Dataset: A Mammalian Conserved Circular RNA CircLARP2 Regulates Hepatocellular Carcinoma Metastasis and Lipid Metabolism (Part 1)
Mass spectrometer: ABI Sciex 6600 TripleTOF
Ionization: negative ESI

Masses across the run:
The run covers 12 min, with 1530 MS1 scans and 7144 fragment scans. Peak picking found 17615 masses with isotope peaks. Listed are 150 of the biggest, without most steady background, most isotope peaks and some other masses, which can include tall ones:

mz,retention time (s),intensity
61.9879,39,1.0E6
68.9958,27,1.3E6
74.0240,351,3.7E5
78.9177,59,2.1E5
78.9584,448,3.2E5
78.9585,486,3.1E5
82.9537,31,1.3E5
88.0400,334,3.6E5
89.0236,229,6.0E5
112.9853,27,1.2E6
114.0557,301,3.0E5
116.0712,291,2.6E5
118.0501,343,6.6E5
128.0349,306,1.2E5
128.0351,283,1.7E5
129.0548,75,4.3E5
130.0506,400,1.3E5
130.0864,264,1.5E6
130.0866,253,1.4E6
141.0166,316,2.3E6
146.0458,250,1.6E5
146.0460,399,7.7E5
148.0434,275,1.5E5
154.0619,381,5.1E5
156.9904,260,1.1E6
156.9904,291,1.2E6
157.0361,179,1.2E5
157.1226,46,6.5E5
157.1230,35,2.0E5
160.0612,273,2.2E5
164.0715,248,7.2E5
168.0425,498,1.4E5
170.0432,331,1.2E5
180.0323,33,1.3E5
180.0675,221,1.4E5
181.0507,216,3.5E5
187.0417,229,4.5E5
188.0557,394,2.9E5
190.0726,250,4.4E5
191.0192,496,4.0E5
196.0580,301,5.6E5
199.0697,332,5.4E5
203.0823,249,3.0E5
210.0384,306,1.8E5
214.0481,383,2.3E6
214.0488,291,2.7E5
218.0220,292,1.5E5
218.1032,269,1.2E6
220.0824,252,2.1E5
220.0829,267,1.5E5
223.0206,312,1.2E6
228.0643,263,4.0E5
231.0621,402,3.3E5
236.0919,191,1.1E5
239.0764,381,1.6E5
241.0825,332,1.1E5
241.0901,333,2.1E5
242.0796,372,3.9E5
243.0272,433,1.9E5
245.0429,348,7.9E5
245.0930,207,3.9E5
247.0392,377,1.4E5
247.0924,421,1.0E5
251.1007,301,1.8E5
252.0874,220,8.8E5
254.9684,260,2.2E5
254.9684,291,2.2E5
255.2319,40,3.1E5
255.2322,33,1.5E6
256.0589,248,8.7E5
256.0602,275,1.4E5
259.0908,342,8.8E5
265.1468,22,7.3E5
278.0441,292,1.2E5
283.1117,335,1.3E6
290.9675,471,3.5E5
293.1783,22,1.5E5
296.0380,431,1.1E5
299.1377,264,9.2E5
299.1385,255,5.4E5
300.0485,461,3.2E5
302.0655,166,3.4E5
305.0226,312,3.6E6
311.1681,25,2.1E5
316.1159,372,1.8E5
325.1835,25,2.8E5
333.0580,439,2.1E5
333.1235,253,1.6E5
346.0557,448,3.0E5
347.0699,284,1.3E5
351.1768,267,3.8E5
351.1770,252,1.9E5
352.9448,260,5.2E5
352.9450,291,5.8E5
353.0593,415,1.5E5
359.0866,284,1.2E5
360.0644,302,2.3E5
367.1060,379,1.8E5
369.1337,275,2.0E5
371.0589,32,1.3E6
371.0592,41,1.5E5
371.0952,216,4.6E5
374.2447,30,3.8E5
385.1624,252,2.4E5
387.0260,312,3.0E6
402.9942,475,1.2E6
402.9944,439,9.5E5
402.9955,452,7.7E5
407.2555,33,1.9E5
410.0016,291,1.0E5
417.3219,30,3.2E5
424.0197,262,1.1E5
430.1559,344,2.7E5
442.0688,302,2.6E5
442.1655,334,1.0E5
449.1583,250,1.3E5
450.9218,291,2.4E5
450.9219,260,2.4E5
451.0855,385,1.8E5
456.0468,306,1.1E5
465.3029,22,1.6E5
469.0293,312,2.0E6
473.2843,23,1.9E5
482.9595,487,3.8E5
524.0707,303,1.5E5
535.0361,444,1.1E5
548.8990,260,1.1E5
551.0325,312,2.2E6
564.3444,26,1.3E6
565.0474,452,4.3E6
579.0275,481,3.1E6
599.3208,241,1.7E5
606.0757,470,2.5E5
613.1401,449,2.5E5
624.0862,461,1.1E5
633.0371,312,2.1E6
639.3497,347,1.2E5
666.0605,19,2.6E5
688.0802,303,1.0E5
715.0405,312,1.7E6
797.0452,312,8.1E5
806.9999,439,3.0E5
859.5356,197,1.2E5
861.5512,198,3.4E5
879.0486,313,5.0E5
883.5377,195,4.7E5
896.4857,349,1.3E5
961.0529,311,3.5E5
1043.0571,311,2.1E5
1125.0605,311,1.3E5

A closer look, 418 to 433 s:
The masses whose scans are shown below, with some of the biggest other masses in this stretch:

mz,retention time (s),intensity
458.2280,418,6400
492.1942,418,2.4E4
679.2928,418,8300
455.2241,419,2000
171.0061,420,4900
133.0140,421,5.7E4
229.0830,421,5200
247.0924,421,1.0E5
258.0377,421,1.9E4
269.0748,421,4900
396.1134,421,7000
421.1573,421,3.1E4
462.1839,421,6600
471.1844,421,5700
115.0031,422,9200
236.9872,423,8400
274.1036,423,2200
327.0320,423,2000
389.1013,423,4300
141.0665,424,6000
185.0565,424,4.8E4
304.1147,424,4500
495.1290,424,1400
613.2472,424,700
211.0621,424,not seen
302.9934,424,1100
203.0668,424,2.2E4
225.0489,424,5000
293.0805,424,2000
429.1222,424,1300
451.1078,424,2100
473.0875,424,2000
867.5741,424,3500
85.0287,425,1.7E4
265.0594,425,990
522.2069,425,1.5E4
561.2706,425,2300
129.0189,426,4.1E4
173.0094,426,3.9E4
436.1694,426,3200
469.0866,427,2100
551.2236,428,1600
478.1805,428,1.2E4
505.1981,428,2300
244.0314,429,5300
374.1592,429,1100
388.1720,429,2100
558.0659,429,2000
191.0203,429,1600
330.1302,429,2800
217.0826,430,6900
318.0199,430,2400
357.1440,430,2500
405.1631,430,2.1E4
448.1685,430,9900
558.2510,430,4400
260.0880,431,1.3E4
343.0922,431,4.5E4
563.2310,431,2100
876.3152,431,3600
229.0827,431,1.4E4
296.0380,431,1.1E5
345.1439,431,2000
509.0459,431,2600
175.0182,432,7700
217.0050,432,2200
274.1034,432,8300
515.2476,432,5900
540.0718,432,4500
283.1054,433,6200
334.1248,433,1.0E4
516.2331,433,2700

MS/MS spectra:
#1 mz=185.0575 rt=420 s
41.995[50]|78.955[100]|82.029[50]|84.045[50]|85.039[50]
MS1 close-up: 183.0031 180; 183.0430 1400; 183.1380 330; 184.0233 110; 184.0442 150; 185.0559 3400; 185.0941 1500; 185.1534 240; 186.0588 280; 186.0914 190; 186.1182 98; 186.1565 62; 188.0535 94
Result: The ion is C7H9N2O4-. This scan alone may not settle the call.

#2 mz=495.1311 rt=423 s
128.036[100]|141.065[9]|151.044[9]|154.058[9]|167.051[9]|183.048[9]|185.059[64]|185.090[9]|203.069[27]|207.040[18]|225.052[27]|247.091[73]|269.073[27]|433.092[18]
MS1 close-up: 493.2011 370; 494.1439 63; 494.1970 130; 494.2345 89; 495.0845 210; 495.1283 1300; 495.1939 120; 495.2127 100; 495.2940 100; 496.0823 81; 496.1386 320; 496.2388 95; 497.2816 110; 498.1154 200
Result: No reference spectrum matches. Tentative formulas, best first: C25H21F2N4O3S- 0.29.

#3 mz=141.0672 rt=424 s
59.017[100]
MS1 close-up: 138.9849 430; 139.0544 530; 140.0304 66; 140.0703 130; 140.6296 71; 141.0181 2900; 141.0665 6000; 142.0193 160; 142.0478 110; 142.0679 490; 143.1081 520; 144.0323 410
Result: Ion formula probably C6H9N2O2-. Possibly formed in the source. Some main peaks are unassigned, so the spectrum may be mixed.

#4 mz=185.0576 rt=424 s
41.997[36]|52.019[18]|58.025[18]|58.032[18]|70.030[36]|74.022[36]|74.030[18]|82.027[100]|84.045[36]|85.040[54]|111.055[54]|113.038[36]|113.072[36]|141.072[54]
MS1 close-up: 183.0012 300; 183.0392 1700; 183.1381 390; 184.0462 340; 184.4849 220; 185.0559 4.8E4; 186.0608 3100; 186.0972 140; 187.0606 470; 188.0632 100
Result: The ion is C7H9N2O4-. Another ion of the same compound would help confirm this.

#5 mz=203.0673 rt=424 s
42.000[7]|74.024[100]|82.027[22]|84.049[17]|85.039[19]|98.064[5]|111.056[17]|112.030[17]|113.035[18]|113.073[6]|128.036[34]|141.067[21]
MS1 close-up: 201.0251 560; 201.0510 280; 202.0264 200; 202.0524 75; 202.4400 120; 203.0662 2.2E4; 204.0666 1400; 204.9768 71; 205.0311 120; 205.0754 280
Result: The ion is C7H11N2O5-. Likely class: Carboxylic acids and derivatives.
Peaks: m/z 42.000 CNO-; m/z 74.024 C2H4NO2-; m/z 111.056 C5H7N2O- loss of C2H4O4; m/z 113.035 C4H5N2O2- loss of C3H6O3; m/z 128.036 C5H6NO3- loss of C2H5NO2; m/z 141.067 C6H9N2O2- loss of CH2O3

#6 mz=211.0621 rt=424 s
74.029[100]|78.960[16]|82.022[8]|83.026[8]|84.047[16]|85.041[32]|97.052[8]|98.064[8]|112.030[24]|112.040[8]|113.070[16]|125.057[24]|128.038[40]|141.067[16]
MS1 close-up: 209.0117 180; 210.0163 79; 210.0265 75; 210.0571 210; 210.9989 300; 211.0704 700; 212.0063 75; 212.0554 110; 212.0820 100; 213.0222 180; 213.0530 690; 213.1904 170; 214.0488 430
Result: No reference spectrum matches. Formula: undetermined. Small ions: 85.041 C3H5N2O-, 83.026 C3H3N2O-.

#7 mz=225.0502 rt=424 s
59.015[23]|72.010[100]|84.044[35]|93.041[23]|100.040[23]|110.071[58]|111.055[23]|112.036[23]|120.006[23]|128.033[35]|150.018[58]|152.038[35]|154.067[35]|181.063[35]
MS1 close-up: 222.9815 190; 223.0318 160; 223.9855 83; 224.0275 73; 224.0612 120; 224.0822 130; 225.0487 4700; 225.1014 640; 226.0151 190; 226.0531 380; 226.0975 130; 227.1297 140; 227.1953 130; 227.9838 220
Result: Elutes with scan 5, and together they fit one molecule, C7H12N2O5, as [M-H]- there and [M+Na-2H]- here. So this ion is probably C7H10N2NaO5-.
Peaks: m/z 59.015 C2H3O2-; m/z 72.010 C2H2NO2-; m/z 84.044 C2H7NNaO-; m/z 100.040 C4H6NO2-; m/z 111.055 C3H8N2NaO-; m/z 120.006 C4H3NNaO2-; m/z 128.033 C3H7NNaO3- loss of C4H3NO2; m/z 150.018 C5H5NNaO3- loss of C2H5NO2

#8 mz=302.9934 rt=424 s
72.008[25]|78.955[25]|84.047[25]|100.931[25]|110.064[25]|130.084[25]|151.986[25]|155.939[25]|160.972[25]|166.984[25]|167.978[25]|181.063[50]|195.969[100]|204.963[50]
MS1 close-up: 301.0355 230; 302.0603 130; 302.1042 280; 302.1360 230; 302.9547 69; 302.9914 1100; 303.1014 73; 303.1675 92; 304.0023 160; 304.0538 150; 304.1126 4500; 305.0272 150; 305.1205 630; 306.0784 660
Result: Likely inorganic or metal-containing ion.

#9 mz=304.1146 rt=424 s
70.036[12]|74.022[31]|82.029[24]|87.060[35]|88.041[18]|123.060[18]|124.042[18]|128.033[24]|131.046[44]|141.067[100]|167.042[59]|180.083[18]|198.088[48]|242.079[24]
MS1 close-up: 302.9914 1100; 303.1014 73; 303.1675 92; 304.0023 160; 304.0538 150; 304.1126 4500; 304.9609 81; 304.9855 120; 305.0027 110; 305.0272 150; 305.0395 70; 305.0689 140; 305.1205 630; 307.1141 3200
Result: Ion formula probably C11H18N3O7-.
Possible structures for C11H19N3O7 [M-H]- (probability): Glu-Gly-Thr, CC(O)C(NC(=O)CNC(=O)C(N)CCC(=O)O)C(=O)O 0.14; Glu-Thr-Gly, CC(O)C(NC(=O)C(N)CCC(=O)O)C(=O)NCC(=O)O 0.08; Asp-Ala-Thr, CC(NC(=O)C(N)CC(=O)O)C(=O)NC(C(=O)O)C(C)O 0.06; Gly-Glu-Thr, CC(O)C(NC(=O)C(CCC(=O)O)NC(=O)CN)C(=O)O 0.06; none of these 0.66
Peaks: m/z 82.029 C4H4NO-; m/z 88.041 C3H6NO2-; m/z 131.046 C4H7N2O3-; m/z 141.067 C6H9N2O2-; m/z 198.088 C8H12N3O3-; m/z 242.079 C9H12N3O5- loss of C2H6O2

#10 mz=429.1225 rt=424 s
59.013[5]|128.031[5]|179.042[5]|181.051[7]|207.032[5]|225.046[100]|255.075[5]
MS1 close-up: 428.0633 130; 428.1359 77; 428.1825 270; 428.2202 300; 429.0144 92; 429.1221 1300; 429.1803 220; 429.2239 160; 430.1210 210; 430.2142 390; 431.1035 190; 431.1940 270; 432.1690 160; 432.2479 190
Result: Comes out with scan 5, and together they fit one molecule, C7H12N2O5, as [M-H]- there and [2M+Na-2H]- here. Without that clue: Ion formula probably C15H25O14-. Another ion of the same compound would help confirm this.

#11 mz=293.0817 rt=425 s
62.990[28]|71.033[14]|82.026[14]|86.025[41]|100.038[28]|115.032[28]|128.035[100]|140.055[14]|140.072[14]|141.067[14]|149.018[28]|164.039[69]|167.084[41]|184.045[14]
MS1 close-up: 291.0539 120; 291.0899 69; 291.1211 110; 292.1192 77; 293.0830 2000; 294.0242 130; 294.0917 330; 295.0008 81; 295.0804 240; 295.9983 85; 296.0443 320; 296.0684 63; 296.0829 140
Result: Ion formula probably C10H17N2O6S-. This scan alone may not settle the call.
Peaks: m/z 62.990 CH3OS-; m/z 86.025 C3H4NO2-; m/z 128.035 C5H6NO3-; m/z 140.055 C3H10NO5-; m/z 140.072 C7H10NO2-; m/z 141.067 C6H9N2O2-; m/z 149.018 C7H5N2S-; m/z 164.039 C5H10NO3S-; m/z 167.084 C8H11N2O2-

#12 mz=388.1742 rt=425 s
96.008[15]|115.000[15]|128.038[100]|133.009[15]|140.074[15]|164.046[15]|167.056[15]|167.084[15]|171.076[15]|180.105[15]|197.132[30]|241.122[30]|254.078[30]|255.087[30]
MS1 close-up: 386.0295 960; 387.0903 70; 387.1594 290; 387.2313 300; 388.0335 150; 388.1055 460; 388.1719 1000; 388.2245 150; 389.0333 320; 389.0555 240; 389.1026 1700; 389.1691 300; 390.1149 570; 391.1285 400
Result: Likely formula C16H27N3O8 ([M-H]-, ion C16H26N3O8-). This scan alone may not settle the call.
Possible structures for C16H27N3O8 [M-H]- (probability): CC(C)CC(NC(=O)CCC(N)C(=O)O)C(=O)NC(CCC(=O)O)C(=O)O 0.11; CC(C)CC(NC(=O)CCC(NC(=O)CCC(N)C(=O)O)C(=O)O)C(=O)O (in silico) 0.08; none of these 0.81
Peaks: m/z 96.008 C4H2NO2-; m/z 164.046 C7H6N3O2-; m/z 167.056 C5H11O6-; m/z 167.084 C8H11N2O2-; m/z 241.122 C14H15N3O-•; m/z 254.078 C10H12N3O5-; m/z 255.087 C12H15O6-

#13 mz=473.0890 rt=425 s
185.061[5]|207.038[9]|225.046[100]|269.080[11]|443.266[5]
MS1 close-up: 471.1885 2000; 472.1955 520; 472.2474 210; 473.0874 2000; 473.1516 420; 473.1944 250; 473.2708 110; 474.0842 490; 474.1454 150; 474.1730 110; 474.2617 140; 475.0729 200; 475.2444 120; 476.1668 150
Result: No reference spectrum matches. Tentative formulas, best first: C18H21N2O11S- 0.13.

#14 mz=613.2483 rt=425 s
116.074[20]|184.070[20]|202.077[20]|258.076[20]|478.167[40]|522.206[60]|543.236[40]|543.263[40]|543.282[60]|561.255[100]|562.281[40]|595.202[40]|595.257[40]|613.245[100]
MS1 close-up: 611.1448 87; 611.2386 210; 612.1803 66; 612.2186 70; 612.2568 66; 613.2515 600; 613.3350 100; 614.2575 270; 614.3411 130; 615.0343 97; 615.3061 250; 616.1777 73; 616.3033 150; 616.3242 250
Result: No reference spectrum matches. Tentative formulas, best first: C37H36F3N2OS- 0.35.

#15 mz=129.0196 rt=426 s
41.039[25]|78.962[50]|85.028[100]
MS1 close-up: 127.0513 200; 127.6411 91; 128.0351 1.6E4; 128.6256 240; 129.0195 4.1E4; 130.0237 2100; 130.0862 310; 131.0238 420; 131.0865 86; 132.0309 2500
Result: The ion is C5H5O4-. Another ion of the same compound would help confirm this.
Peaks: m/z 41.039 C3H5- loss of C2O4; m/z 85.028 C4H5O2- loss of CO2

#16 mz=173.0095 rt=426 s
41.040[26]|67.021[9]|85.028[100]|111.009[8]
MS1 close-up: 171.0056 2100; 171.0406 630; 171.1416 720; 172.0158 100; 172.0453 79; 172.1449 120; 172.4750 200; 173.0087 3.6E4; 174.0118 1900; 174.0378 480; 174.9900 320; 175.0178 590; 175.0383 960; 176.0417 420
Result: Likely Aconitic acid, O=C(O)C=C(CC(=O)O)C(=O)O (C6H6O6, [M-H]-). Likely class: Carboxylic acids and derivatives.
Possible structures for C6H6O6 [M-H]- (probability): Aconitic acid, O=C(O)C=C(CC(=O)O)C(=O)O 0.80; 3,4-dihydroxyhexa-2,4-dienedioic acid, O=C(O)C=C(O)C(O)=CC(=O)O 0.03; none of these 0.17
Peaks: m/z 41.040 C3H5-; m/z 85.028 C4H5O2- loss of C2O4; m/z 111.009 C5H3O3- loss of CH2O3

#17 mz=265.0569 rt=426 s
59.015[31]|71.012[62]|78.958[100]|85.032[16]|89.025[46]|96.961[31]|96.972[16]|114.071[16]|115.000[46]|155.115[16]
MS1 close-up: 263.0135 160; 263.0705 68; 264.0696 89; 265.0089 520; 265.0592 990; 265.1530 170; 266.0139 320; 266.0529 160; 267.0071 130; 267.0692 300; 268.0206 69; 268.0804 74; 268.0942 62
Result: The ion is C9H13O9-. This scan alone may not settle the call. Some main peaks are unassigned, so the spectrum may be mixed.

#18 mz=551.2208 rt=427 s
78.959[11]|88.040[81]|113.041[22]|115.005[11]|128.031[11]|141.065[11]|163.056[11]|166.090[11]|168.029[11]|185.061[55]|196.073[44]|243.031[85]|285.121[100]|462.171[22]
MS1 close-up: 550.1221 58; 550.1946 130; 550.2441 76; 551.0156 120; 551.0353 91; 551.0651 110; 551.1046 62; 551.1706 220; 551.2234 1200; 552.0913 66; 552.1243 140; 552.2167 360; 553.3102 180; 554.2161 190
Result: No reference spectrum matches. Formula: undetermined. Small ions: 115.005 C4H3O4-, 113.041 C9H5-, 88.040 C3H6NO2-.

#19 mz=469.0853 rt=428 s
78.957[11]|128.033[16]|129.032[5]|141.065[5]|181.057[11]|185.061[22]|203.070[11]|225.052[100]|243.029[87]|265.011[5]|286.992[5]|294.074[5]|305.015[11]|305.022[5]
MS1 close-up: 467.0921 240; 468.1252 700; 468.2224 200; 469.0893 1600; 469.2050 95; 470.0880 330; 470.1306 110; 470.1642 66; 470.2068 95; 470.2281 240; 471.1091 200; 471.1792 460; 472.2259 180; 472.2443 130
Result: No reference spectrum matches. Tentative formulas, best first: C17H17N4O12- 0.10.

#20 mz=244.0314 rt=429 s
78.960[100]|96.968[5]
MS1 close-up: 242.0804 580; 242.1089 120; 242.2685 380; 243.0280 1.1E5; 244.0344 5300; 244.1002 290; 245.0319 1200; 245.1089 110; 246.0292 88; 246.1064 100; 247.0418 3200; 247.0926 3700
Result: The ion is C6H12O8P-. What was isolated is the M+1 isotope of that ion.

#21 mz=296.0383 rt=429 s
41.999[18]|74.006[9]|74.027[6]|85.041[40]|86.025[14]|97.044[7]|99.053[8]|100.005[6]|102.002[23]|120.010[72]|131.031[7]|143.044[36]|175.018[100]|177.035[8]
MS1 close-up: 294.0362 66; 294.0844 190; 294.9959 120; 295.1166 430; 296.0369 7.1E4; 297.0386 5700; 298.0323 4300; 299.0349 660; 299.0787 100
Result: [M-H]- of C8H15N3O5S2. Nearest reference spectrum Cystinylglycine, NC(CSSCC(N)C(=O)NCC(=O)O)C(=O)O; the fit is partial, so an isomer is as likely. (Organic acids and derivatives > Carboxylic acids and derivatives).
Peaks: m/z 74.006 C2H4NS-; m/z 85.041 C3H5N2O-; m/z 86.025 C3H4NO2-; m/z 100.005 C3H2NO3-; m/z 102.002 C3H4NOS-; m/z 175.018 C5H7N2O3S-

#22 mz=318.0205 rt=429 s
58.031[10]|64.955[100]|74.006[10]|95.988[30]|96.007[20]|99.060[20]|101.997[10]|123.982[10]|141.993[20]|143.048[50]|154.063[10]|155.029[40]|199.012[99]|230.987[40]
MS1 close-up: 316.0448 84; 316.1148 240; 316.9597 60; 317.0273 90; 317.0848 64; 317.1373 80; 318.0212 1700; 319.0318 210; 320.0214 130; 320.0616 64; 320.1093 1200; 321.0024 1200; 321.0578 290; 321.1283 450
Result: Comes out with scan 21, and together they fit one molecule, C8H15N3O5S2, as [M-H]- there and [M+Na-2H]- here. So this ion is probably C8H13N3NaO5S2-.
Peaks: m/z 74.006 C2H4NS-; m/z 95.988 C2H3NNaS-; m/z 96.007 C2H3NNaO2-; m/z 123.982 C3H3NNaOS-; m/z 141.993 C6H6S2-•; m/z 155.029 C6H7N2OS-; m/z 230.987 C5H8N2NaO3S2- loss of C3H5NO2

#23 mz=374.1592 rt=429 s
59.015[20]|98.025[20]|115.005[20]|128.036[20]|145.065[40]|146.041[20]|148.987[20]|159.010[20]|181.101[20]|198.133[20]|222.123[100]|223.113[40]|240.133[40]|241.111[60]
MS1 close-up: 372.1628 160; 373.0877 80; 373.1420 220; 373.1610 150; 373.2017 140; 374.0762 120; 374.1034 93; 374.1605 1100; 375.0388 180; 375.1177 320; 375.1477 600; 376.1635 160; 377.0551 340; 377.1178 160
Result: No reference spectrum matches. Formula: undetermined. Small ions: 115.005 C4H3O4-, 98.025 C4H4NO2-, 59.015 C2H3O2-.

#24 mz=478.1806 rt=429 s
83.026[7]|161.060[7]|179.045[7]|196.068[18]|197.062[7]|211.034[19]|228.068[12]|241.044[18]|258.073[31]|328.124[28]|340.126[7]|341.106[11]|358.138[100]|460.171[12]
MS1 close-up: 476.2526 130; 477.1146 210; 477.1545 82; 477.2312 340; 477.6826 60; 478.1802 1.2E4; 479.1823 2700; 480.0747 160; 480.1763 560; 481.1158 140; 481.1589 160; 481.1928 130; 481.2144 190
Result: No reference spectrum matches. Tentative formulas, best first: C26H28N3O4S- 0.56. The first would be C26H29N3O4S as [M-H]-. If C26H28N3O4S-: assigned ions: 460.171 C26H26N3O3S-, 358.138 C22H20N3S-, 241.044 C13H9N2OS-, 228.068 C10H14NO3S-, 211.034 C12H7N2S-, 179.045 C8H7N2O3-, 161.060 C10H9O2-, 83.026 C3H3N2O-. Neutral losses: H2O to 460.171.

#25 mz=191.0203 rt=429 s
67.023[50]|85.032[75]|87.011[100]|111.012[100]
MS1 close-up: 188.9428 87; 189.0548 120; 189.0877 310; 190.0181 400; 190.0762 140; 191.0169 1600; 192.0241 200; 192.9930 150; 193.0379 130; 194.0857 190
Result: Likely Citric acid, O=C(O)CC(O)(CC(=O)O)C(=O)O (C6H8O7, [M-H]-). Some main peaks are unassigned, so the spectrum may be mixed.

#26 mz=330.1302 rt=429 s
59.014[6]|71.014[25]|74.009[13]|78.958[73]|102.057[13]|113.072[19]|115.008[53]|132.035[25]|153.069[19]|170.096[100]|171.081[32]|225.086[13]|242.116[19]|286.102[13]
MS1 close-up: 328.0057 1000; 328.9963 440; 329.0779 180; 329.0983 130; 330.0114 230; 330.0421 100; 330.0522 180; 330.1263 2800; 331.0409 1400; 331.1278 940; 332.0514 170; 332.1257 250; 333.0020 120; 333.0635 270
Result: Ion formula probably C13H20N3O7-.
Possible structures for C13H21N3O7 [M-H]- (probability): Pro-Thr-Asp, CC(O)C(NC(=O)C1CCCN1)C(=O)NC(CC(=O)O)C(=O)O 0.38; Thr-Pro-Asp, CC(O)C(N)C(=O)N1CCCC1C(=O)NC(CC(=O)O)C(=O)O 0.08; none of these 0.54
Peaks: m/z 59.014 C2H3O2-; m/z 71.014 C3H3O2-; m/z 102.057 C4H8NO2-; m/z 113.072 C5H9N2O-; m/z 171.081 C12H11O-; m/z 286.102 C11H16N3O6- loss of C2H4O

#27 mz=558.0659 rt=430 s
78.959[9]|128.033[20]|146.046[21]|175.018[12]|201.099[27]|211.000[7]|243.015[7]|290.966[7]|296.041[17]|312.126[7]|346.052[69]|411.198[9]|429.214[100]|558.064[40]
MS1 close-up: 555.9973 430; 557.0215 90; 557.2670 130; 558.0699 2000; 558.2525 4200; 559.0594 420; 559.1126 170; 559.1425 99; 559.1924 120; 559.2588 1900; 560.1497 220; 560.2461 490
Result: The ion is C15H22N5O14P2-. Likely class: Purine nucleotides. The spectrum may be mixed.
Peaks: m/z 78.959 O3P-; m/z 201.099 C7H13N4O3-; m/z 558.064 C15H22N5O14P2- precursor

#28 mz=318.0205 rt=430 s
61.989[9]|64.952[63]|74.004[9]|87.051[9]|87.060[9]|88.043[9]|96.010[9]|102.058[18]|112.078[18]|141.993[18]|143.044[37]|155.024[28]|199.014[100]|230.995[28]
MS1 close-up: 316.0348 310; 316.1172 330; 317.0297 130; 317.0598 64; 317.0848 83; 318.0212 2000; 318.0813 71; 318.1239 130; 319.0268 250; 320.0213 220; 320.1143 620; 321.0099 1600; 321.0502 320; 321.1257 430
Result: Comes out with scan 21, and together they fit one molecule, C8H15N3O5S2, as [M-H]- there and [M+Na-2H]- here. The ion is then C8H13N3NaO5S2-.

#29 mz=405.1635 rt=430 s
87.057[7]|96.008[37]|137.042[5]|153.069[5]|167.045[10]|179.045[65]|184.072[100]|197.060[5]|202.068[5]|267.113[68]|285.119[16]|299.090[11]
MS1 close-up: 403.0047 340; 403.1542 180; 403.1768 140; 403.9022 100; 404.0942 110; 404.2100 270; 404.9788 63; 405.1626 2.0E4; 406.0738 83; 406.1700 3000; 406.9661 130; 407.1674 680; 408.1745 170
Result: Likely formula C15H26N4O9 ([M-H]-, ion C15H25N4O9-).
Possible structures for C15H26N4O9 [M-H]- (probability): CC(=O)NC1C(NC(=O)CC(NC(=O)C(C)N)C(=O)O)OC(CO)C(O)C1O (in silico) 0.19; none of these 0.81
Peaks: m/z 87.057 C3H7N2O-; m/z 96.008 C4H2NO2-; m/z 167.045 C7H7N2O3-; m/z 179.045 C8H7N2O3-; m/z 184.072 C7H10N3O3-; m/z 197.060 C13H9O2-; m/z 202.068 C3H12N3O7-; m/z 267.113 C13H17NO5-•; m/z 299.090 C12H15N2O7-

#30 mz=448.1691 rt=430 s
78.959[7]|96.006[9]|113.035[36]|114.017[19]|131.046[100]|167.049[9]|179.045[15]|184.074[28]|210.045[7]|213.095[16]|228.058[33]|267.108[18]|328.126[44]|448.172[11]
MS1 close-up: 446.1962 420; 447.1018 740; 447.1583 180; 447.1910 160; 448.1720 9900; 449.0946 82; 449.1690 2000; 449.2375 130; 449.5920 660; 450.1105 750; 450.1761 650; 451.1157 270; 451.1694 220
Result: Likely formula C16H27N5O10 ([M-H]-, ion C16H26N5O10-).
Peaks: m/z 113.035 C4H5N2O2-; m/z 131.046 C4H7N2O3-; m/z 179.045 C8H7N2O3-; m/z 448.172 C16H26N5O10- precursor

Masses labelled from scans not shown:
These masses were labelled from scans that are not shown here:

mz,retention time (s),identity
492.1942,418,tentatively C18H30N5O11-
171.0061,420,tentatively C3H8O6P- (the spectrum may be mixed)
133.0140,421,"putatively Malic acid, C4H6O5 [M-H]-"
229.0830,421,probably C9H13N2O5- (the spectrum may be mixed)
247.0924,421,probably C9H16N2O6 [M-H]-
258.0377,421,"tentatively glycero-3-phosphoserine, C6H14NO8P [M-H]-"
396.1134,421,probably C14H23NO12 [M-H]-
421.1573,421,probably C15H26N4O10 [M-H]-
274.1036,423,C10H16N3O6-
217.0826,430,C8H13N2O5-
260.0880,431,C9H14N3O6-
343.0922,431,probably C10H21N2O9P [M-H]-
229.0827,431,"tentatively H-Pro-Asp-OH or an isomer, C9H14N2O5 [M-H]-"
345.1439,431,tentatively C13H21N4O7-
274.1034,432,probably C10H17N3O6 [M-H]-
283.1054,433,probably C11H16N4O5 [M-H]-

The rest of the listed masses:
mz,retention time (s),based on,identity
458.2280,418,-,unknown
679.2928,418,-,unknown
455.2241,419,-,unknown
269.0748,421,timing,probably [M+Na-2H]- of the molecule that gives 247.0924 (C9H16N2O6)
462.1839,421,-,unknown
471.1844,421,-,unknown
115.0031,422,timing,probably [M-H-H2O]- of the molecule that gives 133.0140 (putatively Malic acid)
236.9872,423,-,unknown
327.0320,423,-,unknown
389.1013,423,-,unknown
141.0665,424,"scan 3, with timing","C6H9N2O2-, probably an in-source fragment of the molecule that gives 203.0668 (C7H12N2O5)"
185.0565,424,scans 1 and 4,probably C7H9N2O4-
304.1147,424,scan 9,tentatively C11H18N3O7-
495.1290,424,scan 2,unknown
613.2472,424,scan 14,unknown
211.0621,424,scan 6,unknown
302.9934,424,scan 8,probably an inorganic or metal-containing ion
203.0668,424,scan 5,"C7H11N2O5-, which with 225.0489 and 141.0665 fits [M-H]- of C7H12N2O5"
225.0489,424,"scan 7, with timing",probably [M+Na-2H]- of the molecule that gives 203.0668 (C7H12N2O5)
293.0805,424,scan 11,tentatively C10H17N2O6S-
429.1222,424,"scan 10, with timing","tentatively C15H25O14-, though it may just be [2M+Na-2H]- of the molecule that gives 203.0668 (C7H12N2O5)"
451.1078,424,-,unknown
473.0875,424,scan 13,unknown
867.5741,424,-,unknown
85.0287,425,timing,probably an in-source fragment of the molecule that gives 173.0094 (likely Aconitic acid)
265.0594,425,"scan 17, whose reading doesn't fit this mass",unknown
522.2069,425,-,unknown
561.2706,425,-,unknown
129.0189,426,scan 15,probably C5H5O4-
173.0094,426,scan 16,"likely Aconitic acid, C6H6O6 [M-H]-"
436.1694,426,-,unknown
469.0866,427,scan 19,unknown
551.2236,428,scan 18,unknown
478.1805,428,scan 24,unknown
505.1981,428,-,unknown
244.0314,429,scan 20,perhaps an isotope peak of C6H12O8P-
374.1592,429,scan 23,unknown
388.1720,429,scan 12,probably C16H27N3O8 [M-H]-
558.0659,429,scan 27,C15H22N5O14P2- (the spectrum may be mixed)
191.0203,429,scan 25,"likely Citric acid, C6H8O7 [M-H]- (the spectrum may be mixed)"
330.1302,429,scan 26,tentatively C13H20N3O7-
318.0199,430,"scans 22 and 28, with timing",probably [M+Na-2H]- of the molecule that gives 296.0380 (tentatively Cystinylglycine or an isomer)
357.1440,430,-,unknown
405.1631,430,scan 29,probably C15H26N4O9 [M-H]-
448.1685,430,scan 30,probably C16H27N5O10 [M-H]-
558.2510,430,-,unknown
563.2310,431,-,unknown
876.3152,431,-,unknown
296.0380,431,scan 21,"tentatively Cystinylglycine or an isomer, C8H15N3O5S2 [M-H]-"
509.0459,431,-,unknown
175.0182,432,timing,probably an in-source fragment of the molecule that gives 296.0380 (tentatively Cystinylglycine or an isomer)
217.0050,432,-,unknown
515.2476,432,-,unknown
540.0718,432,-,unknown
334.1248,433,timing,probably [M+CH3COO]- of the molecule that gives 274.1034 (C10H17N3O6)
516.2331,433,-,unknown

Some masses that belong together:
- At 421 s, 2 masses probably come from one molecule, putatively Malic acid (C4H6O5): 133.0140 [M-H]- and 115.0031 [M-H-H2O]-.
- At 421 s, 2 masses probably come from one molecule, C9H16N2O6: 247.0924 [M-H]- and 269.0748 [M+Na-2H]-.
- At 424 s, 3 masses probably come from one molecule, C7H12N2O5: 203.0668 [M-H]-, 225.0489 [M+Na-2H]- and 141.0665 fragment.
- At 426 s, 2 masses probably come from one molecule, likely Aconitic acid (C6H6O6): 173.0094 [M-H]- and 85.0287 fragment.
- At 431 s, 3 masses probably come from one molecule, tentatively Cystinylglycine or an isomer (C8H15N3O5S2): 296.0380 [M-H]-, 318.0199 [M+Na-2H]- and 175.0182 fragment.
- At 432 s, 2 masses probably come from one molecule, C10H17N3O6: 274.1034 [M-H]- and 334.1248 [M+CH3COO]-.